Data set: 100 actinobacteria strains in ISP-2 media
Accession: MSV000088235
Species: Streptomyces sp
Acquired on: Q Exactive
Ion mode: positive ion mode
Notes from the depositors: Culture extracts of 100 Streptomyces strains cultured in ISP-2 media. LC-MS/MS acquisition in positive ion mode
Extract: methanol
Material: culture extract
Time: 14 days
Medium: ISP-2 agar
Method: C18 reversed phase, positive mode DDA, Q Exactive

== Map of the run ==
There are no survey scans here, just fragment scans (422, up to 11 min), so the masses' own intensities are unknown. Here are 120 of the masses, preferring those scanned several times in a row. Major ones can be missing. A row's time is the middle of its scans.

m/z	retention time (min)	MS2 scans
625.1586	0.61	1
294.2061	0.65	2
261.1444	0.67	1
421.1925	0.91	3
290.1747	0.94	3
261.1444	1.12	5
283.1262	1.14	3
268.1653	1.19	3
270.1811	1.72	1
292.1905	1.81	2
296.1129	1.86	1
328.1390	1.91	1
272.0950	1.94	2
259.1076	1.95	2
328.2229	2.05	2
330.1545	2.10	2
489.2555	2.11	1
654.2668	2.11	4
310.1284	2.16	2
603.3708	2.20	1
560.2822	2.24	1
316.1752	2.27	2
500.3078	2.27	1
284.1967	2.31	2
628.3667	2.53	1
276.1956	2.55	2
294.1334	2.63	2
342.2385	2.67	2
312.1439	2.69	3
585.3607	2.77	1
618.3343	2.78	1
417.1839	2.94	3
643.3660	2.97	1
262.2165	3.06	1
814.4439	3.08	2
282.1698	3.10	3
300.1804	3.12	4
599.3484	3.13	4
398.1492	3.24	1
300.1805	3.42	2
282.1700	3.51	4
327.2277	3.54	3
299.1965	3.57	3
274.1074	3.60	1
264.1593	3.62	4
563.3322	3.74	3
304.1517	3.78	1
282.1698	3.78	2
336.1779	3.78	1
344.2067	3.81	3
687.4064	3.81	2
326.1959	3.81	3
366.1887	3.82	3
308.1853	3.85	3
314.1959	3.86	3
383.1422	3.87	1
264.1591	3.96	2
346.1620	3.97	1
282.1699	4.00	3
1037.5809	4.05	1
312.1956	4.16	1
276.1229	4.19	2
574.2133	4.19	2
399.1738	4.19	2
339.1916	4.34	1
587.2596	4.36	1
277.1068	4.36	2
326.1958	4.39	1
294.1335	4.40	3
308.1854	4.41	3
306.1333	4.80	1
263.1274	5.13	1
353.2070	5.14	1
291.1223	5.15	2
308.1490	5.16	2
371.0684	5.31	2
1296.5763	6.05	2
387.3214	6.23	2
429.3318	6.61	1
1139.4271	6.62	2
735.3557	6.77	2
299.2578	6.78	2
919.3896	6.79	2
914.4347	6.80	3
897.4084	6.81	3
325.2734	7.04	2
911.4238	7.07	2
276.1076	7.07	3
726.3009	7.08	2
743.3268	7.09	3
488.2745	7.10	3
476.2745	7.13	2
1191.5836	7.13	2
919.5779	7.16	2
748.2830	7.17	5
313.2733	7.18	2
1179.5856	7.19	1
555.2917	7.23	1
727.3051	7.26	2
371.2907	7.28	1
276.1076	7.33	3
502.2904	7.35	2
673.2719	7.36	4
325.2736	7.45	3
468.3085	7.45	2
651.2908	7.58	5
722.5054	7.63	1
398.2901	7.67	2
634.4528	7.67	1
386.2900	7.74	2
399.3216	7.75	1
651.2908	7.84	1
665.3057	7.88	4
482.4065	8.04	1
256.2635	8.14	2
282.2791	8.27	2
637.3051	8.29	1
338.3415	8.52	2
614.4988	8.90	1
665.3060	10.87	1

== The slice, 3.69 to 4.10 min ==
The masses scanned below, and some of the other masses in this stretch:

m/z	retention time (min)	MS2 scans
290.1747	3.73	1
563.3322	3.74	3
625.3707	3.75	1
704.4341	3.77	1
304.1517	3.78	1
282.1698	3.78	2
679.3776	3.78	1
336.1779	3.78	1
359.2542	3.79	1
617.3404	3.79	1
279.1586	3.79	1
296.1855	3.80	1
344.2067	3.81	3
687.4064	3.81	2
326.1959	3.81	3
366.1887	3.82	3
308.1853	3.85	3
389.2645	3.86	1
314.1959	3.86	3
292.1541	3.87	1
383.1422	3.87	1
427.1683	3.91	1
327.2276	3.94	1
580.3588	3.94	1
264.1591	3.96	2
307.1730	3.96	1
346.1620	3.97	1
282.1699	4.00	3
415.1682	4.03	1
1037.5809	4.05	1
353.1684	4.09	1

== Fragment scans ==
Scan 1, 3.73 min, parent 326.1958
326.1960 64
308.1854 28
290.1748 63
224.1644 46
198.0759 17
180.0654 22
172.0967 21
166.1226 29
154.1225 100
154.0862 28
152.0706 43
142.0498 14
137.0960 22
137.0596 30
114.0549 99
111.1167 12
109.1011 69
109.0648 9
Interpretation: The ion is C17H28NO5+. Confidence 1.00.
Peak assignments: 109.0648 = C7H9O+; 109.1011 = C8H13+; 111.1167 = C8H15+; 114.0549 = C5H8NO2+; 137.0596 = C8H9O2+ (C9H19NO3 lost); 137.0960 = C9H13O+ (C8H15NO4 lost); 142.0498 = C6H8NO3+ (C11H20O2 lost); 152.0706 = C8H10NO2+ (C9H18O3 lost); 154.0862 = C8H12NO2+ (C9H16O3 lost); 154.1225 = C9H16NO+ (C8H12O4 lost); 166.1226 = C10H16NO+ (C7H12O4 lost); 172.0967 = C8H14NO3+ (C9H14O2 lost); 180.0654 = C9H10NO3+ (C8H18O2 lost); 198.0759 = C9H12NO4+ (C8H16O lost); 224.1644 = C13H22NO2+ (C4H6O3 lost); 290.1748 = C17H24NO3+ (2 H2O lost); 308.1854 = C17H26NO4+ (H2O lost); 326.1960 = C17H28NO5+ (precursor)

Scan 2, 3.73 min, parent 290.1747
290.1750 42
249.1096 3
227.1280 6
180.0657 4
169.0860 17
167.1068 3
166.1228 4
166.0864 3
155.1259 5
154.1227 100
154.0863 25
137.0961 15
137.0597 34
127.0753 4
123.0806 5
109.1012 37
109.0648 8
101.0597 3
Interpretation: The ion is C17H24NO3+. Confidence 0.99.
Peak assignments: 109.0648 = C7H9O+ (C10H15NO2 lost); 109.1012 = C8H13+ (C9H11NO3 lost); 123.0806 = C8H11O+ (C9H13NO2 lost); 137.0597 = C8H9O2+ (C9H15NO lost); 137.0961 = C9H13O+ (C8H11NO2 lost); 154.0863 = C8H12NO2+ (C9H12O lost); 154.1227 = C9H16NO+ (C8H8O2 lost); 166.1228 = C10H16NO+ (C7H8O2 lost); 169.0860 = C9H13O3+ (C8H11N lost); 180.0657 = C9H10NO3+ (C8H14 lost); 290.1750 = C17H24NO3+ (precursor)

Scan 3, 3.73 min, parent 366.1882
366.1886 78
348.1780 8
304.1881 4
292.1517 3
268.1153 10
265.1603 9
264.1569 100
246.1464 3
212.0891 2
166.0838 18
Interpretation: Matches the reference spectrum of 3-hydroxy-6-[[(E)-3-hydroxy-2,4-dimethylhept-4-enoyl]amino]-2,4-dimethyl-5-oxohexanoic acid. Formula C17H29NO6, ion [M+Na]+, structure CCC=C(C)C(O)C(C)C(=O)NCC(=O)C(C)C(O)C(C)C(=O)O.
Peak assignments: 166.0838 = C7H13NNaO2+; 212.0891 = C8H15NNaO4+ (C9H14O2 lost); 246.1464 = C13H21NNaO2+ (C4H8O4 lost); 264.1569 = C13H23NNaO3+ (C4H6O3 lost); 268.1153 = C11H19NNaO5+ (C6H10O lost); 292.1517 = C14H23NNaO4+ (C3H6O2 lost); 348.1780 = C17H27NNaO5+ (H2O lost); 366.1886 = C17H29NNaO6+ (precursor)

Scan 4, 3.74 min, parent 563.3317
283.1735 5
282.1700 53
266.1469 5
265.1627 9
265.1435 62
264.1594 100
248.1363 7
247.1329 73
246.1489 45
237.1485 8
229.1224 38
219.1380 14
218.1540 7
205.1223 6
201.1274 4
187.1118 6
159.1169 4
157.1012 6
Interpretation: The ion is C30H47N2O8+. Confidence 0.91.
Peak assignments: 157.1012 = C12H13+; 187.1118 = C13H15O+; 201.1274 = C14H17O+; 205.1223 = C13H17O2+; 218.1540 = C14H20NO+; 219.1380 = C14H19O2+; 229.1224 = C15H17O2+; 237.1485 = C14H21O3+; 246.1489 = C15H20NO2+; 247.1329 = C15H19O3+; 264.1594 = C15H22NO3+; 265.1435 = C15H21O4+; 282.1700 = C15H24NO4+

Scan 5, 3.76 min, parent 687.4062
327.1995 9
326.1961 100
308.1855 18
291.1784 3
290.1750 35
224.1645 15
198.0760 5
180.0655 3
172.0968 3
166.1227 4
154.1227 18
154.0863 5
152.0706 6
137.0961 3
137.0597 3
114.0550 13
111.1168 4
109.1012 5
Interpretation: The ion is C34H59N2O12+. This ion alone may not settle the call. Confidence 0.94.
Peak assignments: 109.1012 = C8H13+; 114.0550 = C5H8NO2+; 152.0706 = C8H10NO2+; 154.0863 = C8H12NO2+; 154.1227 = C9H16NO+; 166.1227 = C10H16NO+; 198.0760 = C9H12NO4+; 224.1645 = C13H22NO2+; 290.1750 = C17H24NO3+; 308.1855 = C17H26NO4+; 326.1961 = C17H28NO5+

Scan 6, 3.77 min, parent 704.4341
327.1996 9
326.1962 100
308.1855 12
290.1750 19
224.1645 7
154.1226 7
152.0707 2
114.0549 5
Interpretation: [2M+NH4]+ of C17H29NO6, probably CCC=C(C)C(O)C(C)C(=O)NCC(=O)C(C)C(O)C(C)C(=O)O. This ion alone may not settle the call. Confidence 0.70.
Peak assignments: 114.0549 = C5H8NO2+; 154.1226 = C9H16NO+; 224.1645 = C13H22NO2+; 290.1750 = C17H24NO3+; 308.1855 = C17H26NO4+; 326.1962 = C17H28NO5+

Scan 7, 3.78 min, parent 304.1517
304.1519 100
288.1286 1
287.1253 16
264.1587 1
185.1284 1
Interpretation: Ion formula probably C15H23NNaO4+. Confidence 0.53.
Peak assignments: 287.1253 = C15H20NaO4+ (NH3 lost); 304.1519 = C15H23NNaO4+ (precursor)

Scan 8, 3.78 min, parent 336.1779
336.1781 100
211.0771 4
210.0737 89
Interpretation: The ion is C16H27NNaO5+. Confidence 0.94.
Peak assignments: 210.0737 = C8H13NNaO4+ (C8H14O lost); 336.1781 = C16H27NNaO5+ (precursor)

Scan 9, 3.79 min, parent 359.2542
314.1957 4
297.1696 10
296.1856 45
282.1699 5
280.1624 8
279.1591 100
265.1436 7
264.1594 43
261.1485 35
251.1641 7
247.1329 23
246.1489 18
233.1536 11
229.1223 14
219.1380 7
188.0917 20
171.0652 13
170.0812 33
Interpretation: Low-mass fragments fit 171.0652 C8H11O4+, 170.0812 C8H12NO3+.

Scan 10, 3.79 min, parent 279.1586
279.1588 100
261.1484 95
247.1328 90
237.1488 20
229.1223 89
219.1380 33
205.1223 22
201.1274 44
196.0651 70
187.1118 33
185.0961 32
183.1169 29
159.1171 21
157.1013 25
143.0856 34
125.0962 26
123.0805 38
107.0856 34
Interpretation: The ion is C16H23O4+. Confidence 0.99.
Peak assignments: 107.0856 = C8H11+ (C8H12O4 lost); 123.0805 = C8H11O+ (C8H12O3 lost); 125.0962 = C8H13O+ (C8H10O3 lost); 143.0856 = C11H11+ (C5H12O4 lost); 157.1013 = C12H13+ (C4H10O4 lost); 159.1171 = C12H15+ (C4H8O4 lost); 183.1169 = C14H15+; 185.0961 = C13H13O+; 187.1118 = C13H15O+ (C3H8O3 lost); 201.1274 = C14H17O+ (C2H6O3 lost); 205.1223 = C13H17O2+ (C3H6O2 lost); 219.1380 = C14H19O2+ (C2H4O2 lost); 229.1223 = C15H17O2+; 237.1488 = C14H21O3+ (C2H2O lost); 247.1328 = C15H19O3+ (CH4O lost); 261.1484 = C16H21O3+ (H2O lost); 279.1588 = C16H23O4+ (precursor)

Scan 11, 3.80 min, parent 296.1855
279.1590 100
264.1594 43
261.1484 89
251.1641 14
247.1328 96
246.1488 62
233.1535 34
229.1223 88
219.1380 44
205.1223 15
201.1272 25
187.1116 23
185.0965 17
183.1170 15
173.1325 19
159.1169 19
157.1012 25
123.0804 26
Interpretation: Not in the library, but it fragments like Cycloheximide (CC1CC(C)C(=O)C(C(O)CC2CC(=O)NC(=O)C2)C1) offset by +14.0157 = +CH2. Formula C16H25NO4, [M+H]+. The formula is firmer than the structure.
Peak assignments: 123.0804 = C8H11O+ (C8H15NO3 lost); 157.1012 = C12H13+; 159.1169 = C12H15+ (C4H11NO4 lost); 173.1325 = C13H17+ (C3H9NO4 lost); 183.1170 = C14H15+; 185.0965 = C13H13O+; 187.1116 = C13H15O+; 201.1272 = C14H17O+; 205.1223 = C13H17O2+ (C3H9NO2 lost); 219.1380 = C14H19O2+ (C2H7NO2 lost); 229.1223 = C15H17O2+; 233.1535 = C15H21O2+ (CH5NO2 lost); 246.1488 = C15H20NO2+; 247.1328 = C15H19O3+; 251.1641 = C15H23O3+ (CH3NO lost); 261.1484 = C16H21O3+ (H2O + NH3 lost); 264.1594 = C15H22NO3+ (CH4O lost); 279.1590 = C16H23O4+ (NH3 lost)

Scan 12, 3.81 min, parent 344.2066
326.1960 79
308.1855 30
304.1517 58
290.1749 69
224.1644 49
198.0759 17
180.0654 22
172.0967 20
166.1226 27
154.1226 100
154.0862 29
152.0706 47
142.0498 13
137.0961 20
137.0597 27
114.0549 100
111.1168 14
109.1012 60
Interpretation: Appears at about the same time as scan 3, and the two masses fit one molecule, C17H29NO6, as [M+Na]+ there and [M+H]+ here. C17H29NO6, [M+H]+: 3-hydroxy-6-[[(E)-3-hydroxy-2,4-dimethylhept-4-enoyl]amino]-2,4-dimethyl-5-oxohexanoic acid or an isomer (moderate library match). CCC=C(C)C(O)C(C)C(=O)NCC(=O)C(C)C(O)C(C)C(=O)O.
Peak assignments: 109.1012 = C8H13+; 111.1168 = C8H15+; 114.0549 = C5H8NO2+; 137.0597 = C8H9O2+; 137.0961 = C9H13O+; 142.0498 = C6H8NO3+; 152.0706 = C8H10NO2+ (C9H20O4 lost); 154.0862 = C8H12NO2+ (C9H18O4 lost); 154.1226 = C9H16NO+ (C8H14O5 lost); 166.1226 = C10H16NO+ (C7H14O5 lost); 172.0967 = C8H14NO3+ (C9H16O3 lost); 180.0654 = C9H10NO3+; 198.0759 = C9H12NO4+ (C8H18O2 lost); 224.1644 = C13H22NO2+ (C4H8O4 lost); 290.1749 = C17H24NO3+ (3 H2O lost); 308.1855 = C17H26NO4+ (2 H2O lost); 326.1960 = C17H28NO5+ (H2O lost)

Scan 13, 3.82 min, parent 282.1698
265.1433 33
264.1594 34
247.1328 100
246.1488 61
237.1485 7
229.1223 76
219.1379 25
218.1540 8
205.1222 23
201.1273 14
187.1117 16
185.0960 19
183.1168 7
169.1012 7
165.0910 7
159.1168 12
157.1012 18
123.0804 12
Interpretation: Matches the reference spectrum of Cycloheximide. Formula C15H23NO4, ion [M+H]+, structure N1C(=O)CC(CC(O)C2CC(C)CC(C)C2=O)CC1=O.
Peak assignments: 123.0804 = C8H11O+ (C7H13NO3 lost); 157.1012 = C12H13+; 159.1168 = C12H15+ (C3H9NO4 lost); 165.0910 = C10H13O2+ (C5H11NO2 lost); 169.1012 = C13H13+; 183.1168 = C14H15+; 185.0960 = C13H13O+; 187.1117 = C13H15O+; 201.1273 = C14H17O+; 205.1222 = C13H17O2+ (C2H7NO2 lost); 218.1540 = C14H20NO+ (CH2O2 + H2O lost); 219.1379 = C14H19O2+ (CH5NO2 lost); 229.1223 = C15H17O2+ (2 H2O + NH3 lost); 237.1485 = C14H21O3+ (CH3NO lost); 246.1488 = C15H20NO2+ (2 H2O lost); 247.1328 = C15H19O3+ (H2O + NH3 lost); 264.1594 = C15H22NO3+ (H2O lost); 265.1433 = C15H21O4+ (NH3 lost)

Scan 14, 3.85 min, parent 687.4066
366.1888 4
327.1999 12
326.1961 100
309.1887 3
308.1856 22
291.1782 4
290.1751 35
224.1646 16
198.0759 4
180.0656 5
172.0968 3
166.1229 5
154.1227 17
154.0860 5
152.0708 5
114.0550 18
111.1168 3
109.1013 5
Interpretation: Comes out with scan 6, and the two masses fit one molecule, C17H29NO6, as [2M+NH4]+ there and [2M+H]+ here. So this ion is probably C34H59N2O12+.
Peak assignments: 109.1013 = C8H13+; 114.0550 = C5H8NO2+; 152.0708 = C8H10NO2+; 154.0860 = C8H12NO2+; 154.1227 = C9H16NO+; 166.1229 = C10H16NO+; 180.0656 = C9H10NO3+; 224.1646 = C13H22NO2+; 290.1751 = C17H24NO3+; 308.1856 = C17H26NO4+; 326.1961 = C17H28NO5+

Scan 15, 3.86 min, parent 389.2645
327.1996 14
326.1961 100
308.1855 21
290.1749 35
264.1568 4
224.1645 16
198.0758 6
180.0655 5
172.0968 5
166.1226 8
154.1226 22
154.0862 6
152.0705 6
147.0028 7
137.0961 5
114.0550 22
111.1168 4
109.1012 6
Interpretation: Low-mass fragments fit 166.1226 C10H16NO+, 154.1226 C9H16NO+, 154.0862 C8H12NO2+, 152.0705 C8H10NO2+, 137.0961 C9H13O+, 114.0550 C5H8NO2+, 109.1012 C8H13+. Candidate ion formulas, none certain: C19H37N2O6+, score 0.46.

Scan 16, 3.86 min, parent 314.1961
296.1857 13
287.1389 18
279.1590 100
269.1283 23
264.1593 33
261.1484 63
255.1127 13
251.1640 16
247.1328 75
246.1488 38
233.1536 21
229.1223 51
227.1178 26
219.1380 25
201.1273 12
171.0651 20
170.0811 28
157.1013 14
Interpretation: The ion is C16H28NO5+. Confidence 0.99.
Peak assignments: 157.1013 = C12H13+; 170.0811 = C8H12NO3+ (C8H16O2 lost); 171.0651 = C8H11O4+ (C8H17NO lost); 201.1273 = C14H17O+; 219.1380 = C14H19O2+; 229.1223 = C15H17O2+; 233.1536 = C15H21O2+; 246.1488 = C15H20NO2+; 247.1328 = C15H19O3+; 251.1640 = C15H23O3+ (CH5NO2 lost); 261.1484 = C16H21O3+ (2 H2O + NH3 lost); 264.1593 = C15H22NO3+; 279.1590 = C16H23O4+ (H2O + NH3 lost); 296.1857 = C16H26NO4+ (H2O lost)

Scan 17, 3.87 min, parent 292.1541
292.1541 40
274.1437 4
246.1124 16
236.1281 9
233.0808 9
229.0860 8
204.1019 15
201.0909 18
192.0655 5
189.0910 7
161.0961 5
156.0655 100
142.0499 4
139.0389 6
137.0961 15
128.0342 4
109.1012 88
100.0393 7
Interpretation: The ion is C16H22NO4+. Confidence 1.00.
Peak assignments: 100.0393 = C4H6NO2+ (C12H16O2 lost); 109.1012 = C8H13+ (C8H9NO4 lost); 137.0961 = C9H13O+ (C7H9NO3 lost); 139.0389 = C7H7O3+ (C9H15NO lost); 142.0499 = C6H8NO3+ (C10H14O lost); 156.0655 = C7H10NO3+ (C9H12O lost); 161.0961 = C11H13O+ (C5H9NO3 lost); 189.0910 = C12H13O2+ (C4H9NO2 lost); 192.0655 = C10H10NO3+ (C6H12O lost); 201.0909 = C13H13O2+ (C3H9NO2 lost); 204.1019 = C12H14NO2+ (C4H8O2 lost); 229.0860 = C14H13O3+; 233.0808 = C13H13O4+ (C3H9N lost); 236.1281 = C13H18NO3+ (C3H4O lost); 246.1124 = C14H16NO3+ (C2H6O lost); 274.1437 = C16H20NO3+ (H2O lost); 292.1541 = C16H22NO4+ (precursor)

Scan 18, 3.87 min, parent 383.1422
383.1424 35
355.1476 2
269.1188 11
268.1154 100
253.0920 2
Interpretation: Candidate ion formulas, none certain: C21H23N2O3S+, score 0.88. If right, neutral C21H22N2O3S, [M+H]+.

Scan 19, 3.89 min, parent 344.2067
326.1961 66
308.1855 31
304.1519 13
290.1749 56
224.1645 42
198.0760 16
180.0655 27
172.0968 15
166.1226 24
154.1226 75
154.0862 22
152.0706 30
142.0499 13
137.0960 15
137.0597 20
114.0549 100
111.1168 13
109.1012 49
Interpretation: Appears at about the same time as scan 3, and the two masses fit one molecule, C17H29NO6, as [M+Na]+ there and [M+H]+ here. Tentative: 3-hydroxy-6-[[(E)-3-hydroxy-2,4-dimethylhept-4-enoyl]amino]-2,4-dimethyl-5-oxohexanoic acid (C17H29NO6, [M+H]+), CCC=C(C)C(O)C(C)C(=O)NCC(=O)C(C)C(O)C(C)C(=O)O, or a close isomer.
Peak assignments: 109.1012 = C8H13+; 111.1168 = C8H15+; 114.0549 = C5H8NO2+; 137.0597 = C8H9O2+; 137.0960 = C9H13O+; 142.0499 = C6H8NO3+; 152.0706 = C8H10NO2+ (C9H20O4 lost); 154.0862 = C8H12NO2+ (C9H18O4 lost); 154.1226 = C9H16NO+ (C8H14O5 lost); 166.1226 = C10H16NO+ (C7H14O5 lost); 172.0968 = C8H14NO3+ (C9H16O3 lost); 180.0655 = C9H10NO3+; 198.0760 = C9H12NO4+ (C8H18O2 lost); 224.1645 = C13H22NO2+ (C4H8O4 lost); 290.1749 = C17H24NO3+ (3 H2O lost); 308.1855 = C17H26NO4+ (2 H2O lost); 326.1961 = C17H28NO5+ (H2O lost)

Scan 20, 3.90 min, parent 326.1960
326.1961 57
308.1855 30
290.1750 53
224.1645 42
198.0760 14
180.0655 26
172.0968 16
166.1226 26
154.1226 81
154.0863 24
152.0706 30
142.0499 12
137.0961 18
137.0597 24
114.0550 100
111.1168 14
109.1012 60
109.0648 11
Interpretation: Elutes with scan 6, and the two masses fit one molecule, C17H29NO6, as [2M+NH4]+ there and [M+H-H2O]+ here. The ion is then C17H28NO5+.
Peak assignments: 109.0648 = C7H9O+; 109.1012 = C8H13+; 111.1168 = C8H15+; 114.0550 = C5H8NO2+; 137.0597 = C8H9O2+ (C9H19NO3 lost); 137.0961 = C9H13O+ (C8H15NO4 lost); 142.0499 = C6H8NO3+ (C11H20O2 lost); 152.0706 = C8H10NO2+ (C9H18O3 lost); 154.0863 = C8H12NO2+ (C9H16O3 lost); 154.1226 = C9H16NO+ (C8H12O4 lost); 166.1226 = C10H16NO+ (C7H12O4 lost); 172.0968 = C8H14NO3+ (C9H14O2 lost); 180.0655 = C9H10NO3+ (C8H18O2 lost); 198.0760 = C9H12NO4+ (C8H16O lost); 224.1645 = C13H22NO2+ (C4H6O3 lost); 290.1750 = C17H24NO3+ (2 H2O lost); 308.1855 = C17H26NO4+ (H2O lost); 326.1961 = C17H28NO5+ (precursor)

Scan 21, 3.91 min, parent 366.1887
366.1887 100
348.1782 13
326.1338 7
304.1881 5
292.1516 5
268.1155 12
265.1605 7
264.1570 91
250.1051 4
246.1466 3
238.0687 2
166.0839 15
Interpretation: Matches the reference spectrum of 3-hydroxy-6-[[(E)-3-hydroxy-2,4-dimethylhept-4-enoyl]amino]-2,4-dimethyl-5-oxohexanoic acid. Formula C17H29NO6, ion [M+Na]+, structure CCC=C(C)C(O)C(C)C(=O)NCC(=O)C(C)C(O)C(C)C(=O)O.
Peak assignments: 166.0839 = C7H13NNaO2+; 238.0687 = C9H13NNaO5+ (C8H16O lost); 246.1466 = C13H21NNaO2+ (C4H8O4 lost); 250.1051 = C11H17NNaO4+ (C6H12O2 lost); 264.1570 = C13H23NNaO3+ (C4H6O3 lost); 268.1155 = C11H19NNaO5+ (C6H10O lost); 292.1516 = C14H23NNaO4+ (C3H6O2 lost); 348.1782 = C17H27NNaO5+ (H2O lost); 366.1887 = C17H29NNaO6+ (precursor)

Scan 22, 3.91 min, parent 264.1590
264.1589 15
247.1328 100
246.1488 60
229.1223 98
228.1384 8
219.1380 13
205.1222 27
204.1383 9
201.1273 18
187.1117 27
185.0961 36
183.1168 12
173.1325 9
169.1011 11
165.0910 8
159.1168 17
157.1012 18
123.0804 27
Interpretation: The ion is C15H22NO3+. Confidence 1.00.
Peak assignments: 123.0804 = C8H11O+ (C7H11NO2 lost); 157.1012 = C12H13+ (C3H9NO3 lost); 159.1168 = C12H15+ (C3H7NO3 lost); 165.0910 = C10H13O2+ (C5H9NO lost); 169.1011 = C13H13+; 173.1325 = C13H17+ (C2H5NO3 lost); 183.1168 = C14H15+; 185.0961 = C13H13O+; 187.1117 = C13H15O+ (C2H7NO2 lost); 201.1273 = C14H17O+ (CH5NO2 lost); 204.1383 = C13H18NO+ (C2H4O2 lost); 205.1222 = C13H17O2+ (C2H5NO lost); 219.1380 = C14H19O2+ (CH3NO lost); 228.1384 = C15H18NO+ (2 H2O lost); 229.1223 = C15H17O2+ (H2O + NH3 lost); 246.1488 = C15H20NO2+ (H2O lost); 247.1328 = C15H19O3+ (NH3 lost); 264.1589 = C15H22NO3+ (precursor)

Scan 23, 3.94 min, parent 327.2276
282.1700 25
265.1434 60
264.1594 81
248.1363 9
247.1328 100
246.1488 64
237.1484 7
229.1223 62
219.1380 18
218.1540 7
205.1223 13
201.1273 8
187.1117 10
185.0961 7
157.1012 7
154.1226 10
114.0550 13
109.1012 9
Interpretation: Neutral losses: C2H7N to 282.1700. Low-mass fragments fit 154.1226 C9H16NO+, 114.0550 C5H8NO2+, 109.1012 C8H13+.

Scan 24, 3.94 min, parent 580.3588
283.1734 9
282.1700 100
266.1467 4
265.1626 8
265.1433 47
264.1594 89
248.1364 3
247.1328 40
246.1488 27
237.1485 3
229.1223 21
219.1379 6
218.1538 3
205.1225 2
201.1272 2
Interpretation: Ion formula probably C30H50N3O8+. Confidence 0.51.
Peak assignments: 219.1379 = C14H19O2+; 229.1223 = C15H17O2+; 246.1488 = C15H20NO2+; 247.1328 = C15H19O3+; 264.1594 = C15H22NO3+; 265.1433 = C15H21O4+; 282.1700 = C15H24NO4+

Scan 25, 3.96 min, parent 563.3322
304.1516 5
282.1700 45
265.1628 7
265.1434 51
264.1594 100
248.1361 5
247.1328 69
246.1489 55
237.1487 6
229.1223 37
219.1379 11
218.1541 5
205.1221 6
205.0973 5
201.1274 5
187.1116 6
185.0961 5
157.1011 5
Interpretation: Appears at about the same time as scan 13, and together they fit one molecule, C15H23NO4, as [M+H]+ there and [2M+H]+ here. The ion is then C30H47N2O8+.
Peak assignments: 157.1011 = C12H13+; 185.0961 = C13H13O+; 187.1116 = C13H15O+; 201.1274 = C14H17O+; 205.0973 = C11H13N2O2+; 205.1221 = C13H17O2+; 218.1541 = C14H20NO+; 219.1379 = C14H19O2+; 229.1223 = C15H17O2+; 237.1487 = C14H21O3+; 246.1489 = C15H20NO2+; 247.1328 = C15H19O3+; 264.1594 = C15H22NO3+; 265.1434 = C15H21O4+; 282.1700 = C15H24NO4+

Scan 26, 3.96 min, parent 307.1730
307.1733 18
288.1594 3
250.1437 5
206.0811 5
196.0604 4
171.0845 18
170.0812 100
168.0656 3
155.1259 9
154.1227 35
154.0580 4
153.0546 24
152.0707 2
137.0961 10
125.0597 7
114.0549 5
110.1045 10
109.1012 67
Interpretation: Low-mass fragments fit 170.0812 C8H12NO3+, 154.1227 C9H16NO+, 137.0961 C9H13O+, 125.0597 C7H9O2+, 114.0549 C5H8NO2+, 109.1012 C8H13+.

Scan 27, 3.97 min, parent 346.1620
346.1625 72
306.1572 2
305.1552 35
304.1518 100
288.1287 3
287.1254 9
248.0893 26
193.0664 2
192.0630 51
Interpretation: Ion formula probably C17H25NNaO5+. Confidence 0.58.
Peak assignments: 192.0630 = C8H11NNaO3+ (C9H14O2 lost); 248.0893 = C11H15NNaO4+ (C6H10O lost); 287.1254 = C15H20NaO4+ (C2H5NO lost); 304.1518 = C15H23NNaO4+ (C2H2O lost); 346.1625 = C17H25NNaO5+ (precursor)

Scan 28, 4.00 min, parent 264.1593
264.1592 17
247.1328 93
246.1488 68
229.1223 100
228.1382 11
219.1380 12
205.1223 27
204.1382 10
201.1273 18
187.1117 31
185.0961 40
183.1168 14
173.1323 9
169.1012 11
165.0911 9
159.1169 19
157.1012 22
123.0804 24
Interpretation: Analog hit: Cycloheximide | CC1CC(C)C(=O)C(C(O)CC2CC(=O)NC(=O)C2)C1 | [M+H]+ | delta -18.0106 | -H2O. That gives C15H22NO3+. Suggests water lost: an anhydro form, or an in-source dehydration ion of the same compound. Treat the relationship as a lead only.
Peak assignments: 123.0804 = C8H11O+ (C7H11NO2 lost); 157.1012 = C12H13+ (C3H9NO3 lost); 159.1169 = C12H15+ (C3H7NO3 lost); 169.1012 = C13H13+; 173.1323 = C13H17+ (C2H5NO3 lost); 183.1168 = C14H15+; 185.0961 = C13H13O+; 187.1117 = C13H15O+ (C2H7NO2 lost); 201.1273 = C14H17O+ (CH5NO2 lost); 204.1382 = C13H18NO+ (C2H4O2 lost); 205.1223 = C13H17O2+ (C2H5NO lost); 219.1380 = C14H19O2+ (CH3NO lost); 228.1382 = C15H18NO+ (2 H2O lost); 229.1223 = C15H17O2+ (H2O + NH3 lost); 246.1488 = C15H20NO2+ (H2O lost); 247.1328 = C15H19O3+ (NH3 lost); 264.1592 = C15H22NO3+ (precursor)

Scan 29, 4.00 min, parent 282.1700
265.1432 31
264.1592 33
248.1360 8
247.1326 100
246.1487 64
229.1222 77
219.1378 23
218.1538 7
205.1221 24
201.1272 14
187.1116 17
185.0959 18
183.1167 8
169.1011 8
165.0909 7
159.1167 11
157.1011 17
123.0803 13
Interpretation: [M+H]+ of Cycloheximide (C15H23NO4); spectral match. CC1CC(C)C(=O)C(C(O)CC2CC(=O)NC(=O)C2)C1.
Peak assignments: 123.0803 = C8H11O+ (C7H13NO3 lost); 157.1011 = C12H13+; 159.1167 = C12H15+ (C3H9NO4 lost); 165.0909 = C10H13O2+ (C5H11NO2 lost); 169.1011 = C13H13+; 183.1167 = C14H15+; 185.0959 = C13H13O+; 187.1116 = C13H15O+; 201.1272 = C14H17O+; 205.1221 = C13H17O2+ (C2H7NO2 lost); 218.1538 = C14H20NO+ (CH2O2 + H2O lost); 219.1378 = C14H19O2+ (CH5NO2 lost); 229.1222 = C15H17O2+ (2 H2O + NH3 lost); 246.1487 = C15H20NO2+ (2 H2O lost); 247.1326 = C15H19O3+ (H2O + NH3 lost); 264.1592 = C15H22NO3+ (H2O lost); 265.1432 = C15H21O4+ (NH3 lost)

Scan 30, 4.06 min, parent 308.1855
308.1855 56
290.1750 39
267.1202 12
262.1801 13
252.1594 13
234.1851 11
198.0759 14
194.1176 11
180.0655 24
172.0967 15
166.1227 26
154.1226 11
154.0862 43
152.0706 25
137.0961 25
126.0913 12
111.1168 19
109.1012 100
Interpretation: The ion is C17H26NO4+. Confidence 1.00.
Peak assignments: 109.1012 = C8H13+ (C9H13NO4 lost); 111.1168 = C8H15+ (C9H11NO4 lost); 126.0913 = C7H12NO+ (C10H14O3 lost); 137.0961 = C9H13O+ (C8H13NO3 lost); 152.0706 = C8H10NO2+ (C9H16O2 lost); 154.0862 = C8H12NO2+ (C9H14O2 lost); 154.1226 = C9H16NO+ (C8H10O3 lost); 166.1227 = C10H16NO+ (C7H10O3 lost); 172.0967 = C8H14NO3+ (C9H12O lost); 180.0655 = C9H10NO3+ (C8H16O lost); 194.1176 = C11H16NO2+ (C6H10O2 lost); 198.0759 = C9H12NO4+ (C8H14 lost); 234.1851 = C15H24NO+ (C2H2O3 lost); 252.1594 = C14H22NO3+ (C3H4O lost); 262.1801 = C16H24NO2+ (CH2O2 lost); 290.1750 = C17H24NO3+ (H2O lost); 308.1855 = C17H26NO4+ (precursor)
Candidates for C17H27NO5 [M+H-H2O]+, with the chance of each: Alpiniamide C, CCC=C(C)C(O)C(C)C(=O)NCC(=O)C(C)=CC(C)C(=O)O 0.11; not listed 0.89

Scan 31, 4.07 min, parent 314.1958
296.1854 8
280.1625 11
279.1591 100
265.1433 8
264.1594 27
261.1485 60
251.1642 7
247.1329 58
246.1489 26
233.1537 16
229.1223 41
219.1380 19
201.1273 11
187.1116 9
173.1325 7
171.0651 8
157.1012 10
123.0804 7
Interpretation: The ion is C16H28NO5+. Confidence 0.99.
Peak assignments: 123.0804 = C8H11O+ (C8H17NO4 lost); 157.1012 = C12H13+; 171.0651 = C8H11O4+ (C8H17NO lost); 173.1325 = C13H17+; 187.1116 = C13H15O+; 201.1273 = C14H17O+; 219.1380 = C14H19O2+; 229.1223 = C15H17O2+; 233.1537 = C15H21O2+; 246.1489 = C15H20NO2+; 247.1329 = C15H19O3+; 251.1642 = C15H23O3+ (CH5NO2 lost); 261.1485 = C16H21O3+ (2 H2O + NH3 lost); 264.1594 = C15H22NO3+; 265.1433 = C15H21O4+; 279.1591 = C16H23O4+ (H2O + NH3 lost); 296.1854 = C16H26NO4+ (H2O lost)

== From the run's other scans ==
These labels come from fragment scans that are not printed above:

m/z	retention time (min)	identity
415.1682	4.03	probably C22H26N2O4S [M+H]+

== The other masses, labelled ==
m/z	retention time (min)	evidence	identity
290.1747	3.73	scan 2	C17H24NO3+
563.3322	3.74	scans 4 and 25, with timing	probably [2M+H]+ of the molecule that gives 282.1698 (putatively Cycloheximide)
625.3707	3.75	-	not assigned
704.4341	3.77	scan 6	likely CCC=C(C)C(O)C(C)C(=O)NCC(=O)C(C)C(O)C(C)C(=O)O, C17H29NO6 [2M+NH4]+
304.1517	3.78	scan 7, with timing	probably [M+Na]+ of the molecule that gives 282.1698 (putatively Cycloheximide)
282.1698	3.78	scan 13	putatively Cycloheximide, C15H23NO4 [M+H]+
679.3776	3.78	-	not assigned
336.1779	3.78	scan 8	C16H27NNaO5+
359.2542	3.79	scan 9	not assigned
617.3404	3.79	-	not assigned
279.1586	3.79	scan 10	C16H23O4+
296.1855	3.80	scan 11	probably C16H25NO4 [M+H]+
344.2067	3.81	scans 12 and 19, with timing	probably [M+H]+ of the molecule that gives 366.1887 (C17H29NO6)
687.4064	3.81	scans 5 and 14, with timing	probably [2M+H]+ of the molecule that gives 704.4341 (C17H29NO6)
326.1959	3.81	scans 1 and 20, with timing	probably [M+H-H2O]+ of the molecule that gives 704.4341 (C17H29NO6)
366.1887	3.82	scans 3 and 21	putatively 3-hydroxy-6-[[(E)-3-hydroxy-2,4-dimethylhept-4-enoyl]amino]-2,4-dimethyl-5-oxohexanoic acid, C17H29NO6 [M+Na]+
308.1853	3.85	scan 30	C17H26NO4+
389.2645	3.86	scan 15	not assigned
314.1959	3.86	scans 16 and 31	C16H28NO5+
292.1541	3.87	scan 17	C16H22NO4+
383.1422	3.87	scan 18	not assigned
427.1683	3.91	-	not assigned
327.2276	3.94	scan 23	not assigned
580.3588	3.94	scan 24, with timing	probably [2M+NH4]+ of the molecule that gives 282.1699 (putatively Cycloheximide)
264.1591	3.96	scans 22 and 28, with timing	probably [M+H-H2O]+ of the molecule that gives 282.1699 (putatively Cycloheximide)
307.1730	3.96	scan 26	not assigned
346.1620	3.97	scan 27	tentatively C17H25NNaO5+
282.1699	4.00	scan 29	putatively Cycloheximide, C15H23NO4 [M+H]+
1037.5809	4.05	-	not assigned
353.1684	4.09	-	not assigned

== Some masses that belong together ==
- At 3.77 min, 3 masses probably come from one molecule, likely CCC=C(C)C(O)C(C)C(=O)NCC(=O)C(C)C(O)C(C)C(=O)O (C17H29NO6): 704.4341 [2M+NH4]+, 326.1959 [M+H-H2O]+ and 687.4064 [2M+H]+.
- At 3.78 min, 3 masses probably come from one molecule, putatively Cycloheximide (C15H23NO4): 282.1698 [M+H]+, 304.1517 [M+Na]+ and 563.3322 [2M+H]+.
- At 3.82 min, 2 masses probably come from one molecule, putatively 3-hydroxy-6-[[(E)-3-hydroxy-2,4-dimethylhept-4-enoyl]amino]-2,4-dimethyl-5-oxohexanoic acid (C17H29NO6): 366.1887 [M+Na]+ and 344.2067 [M+H]+.
- At 4.00 min, 3 masses probably come from one molecule, putatively Cycloheximide (C15H23NO4): 282.1699 [M+H]+, 264.1591 [M+H-H2O]+ and 580.3588 [2M+NH4]+.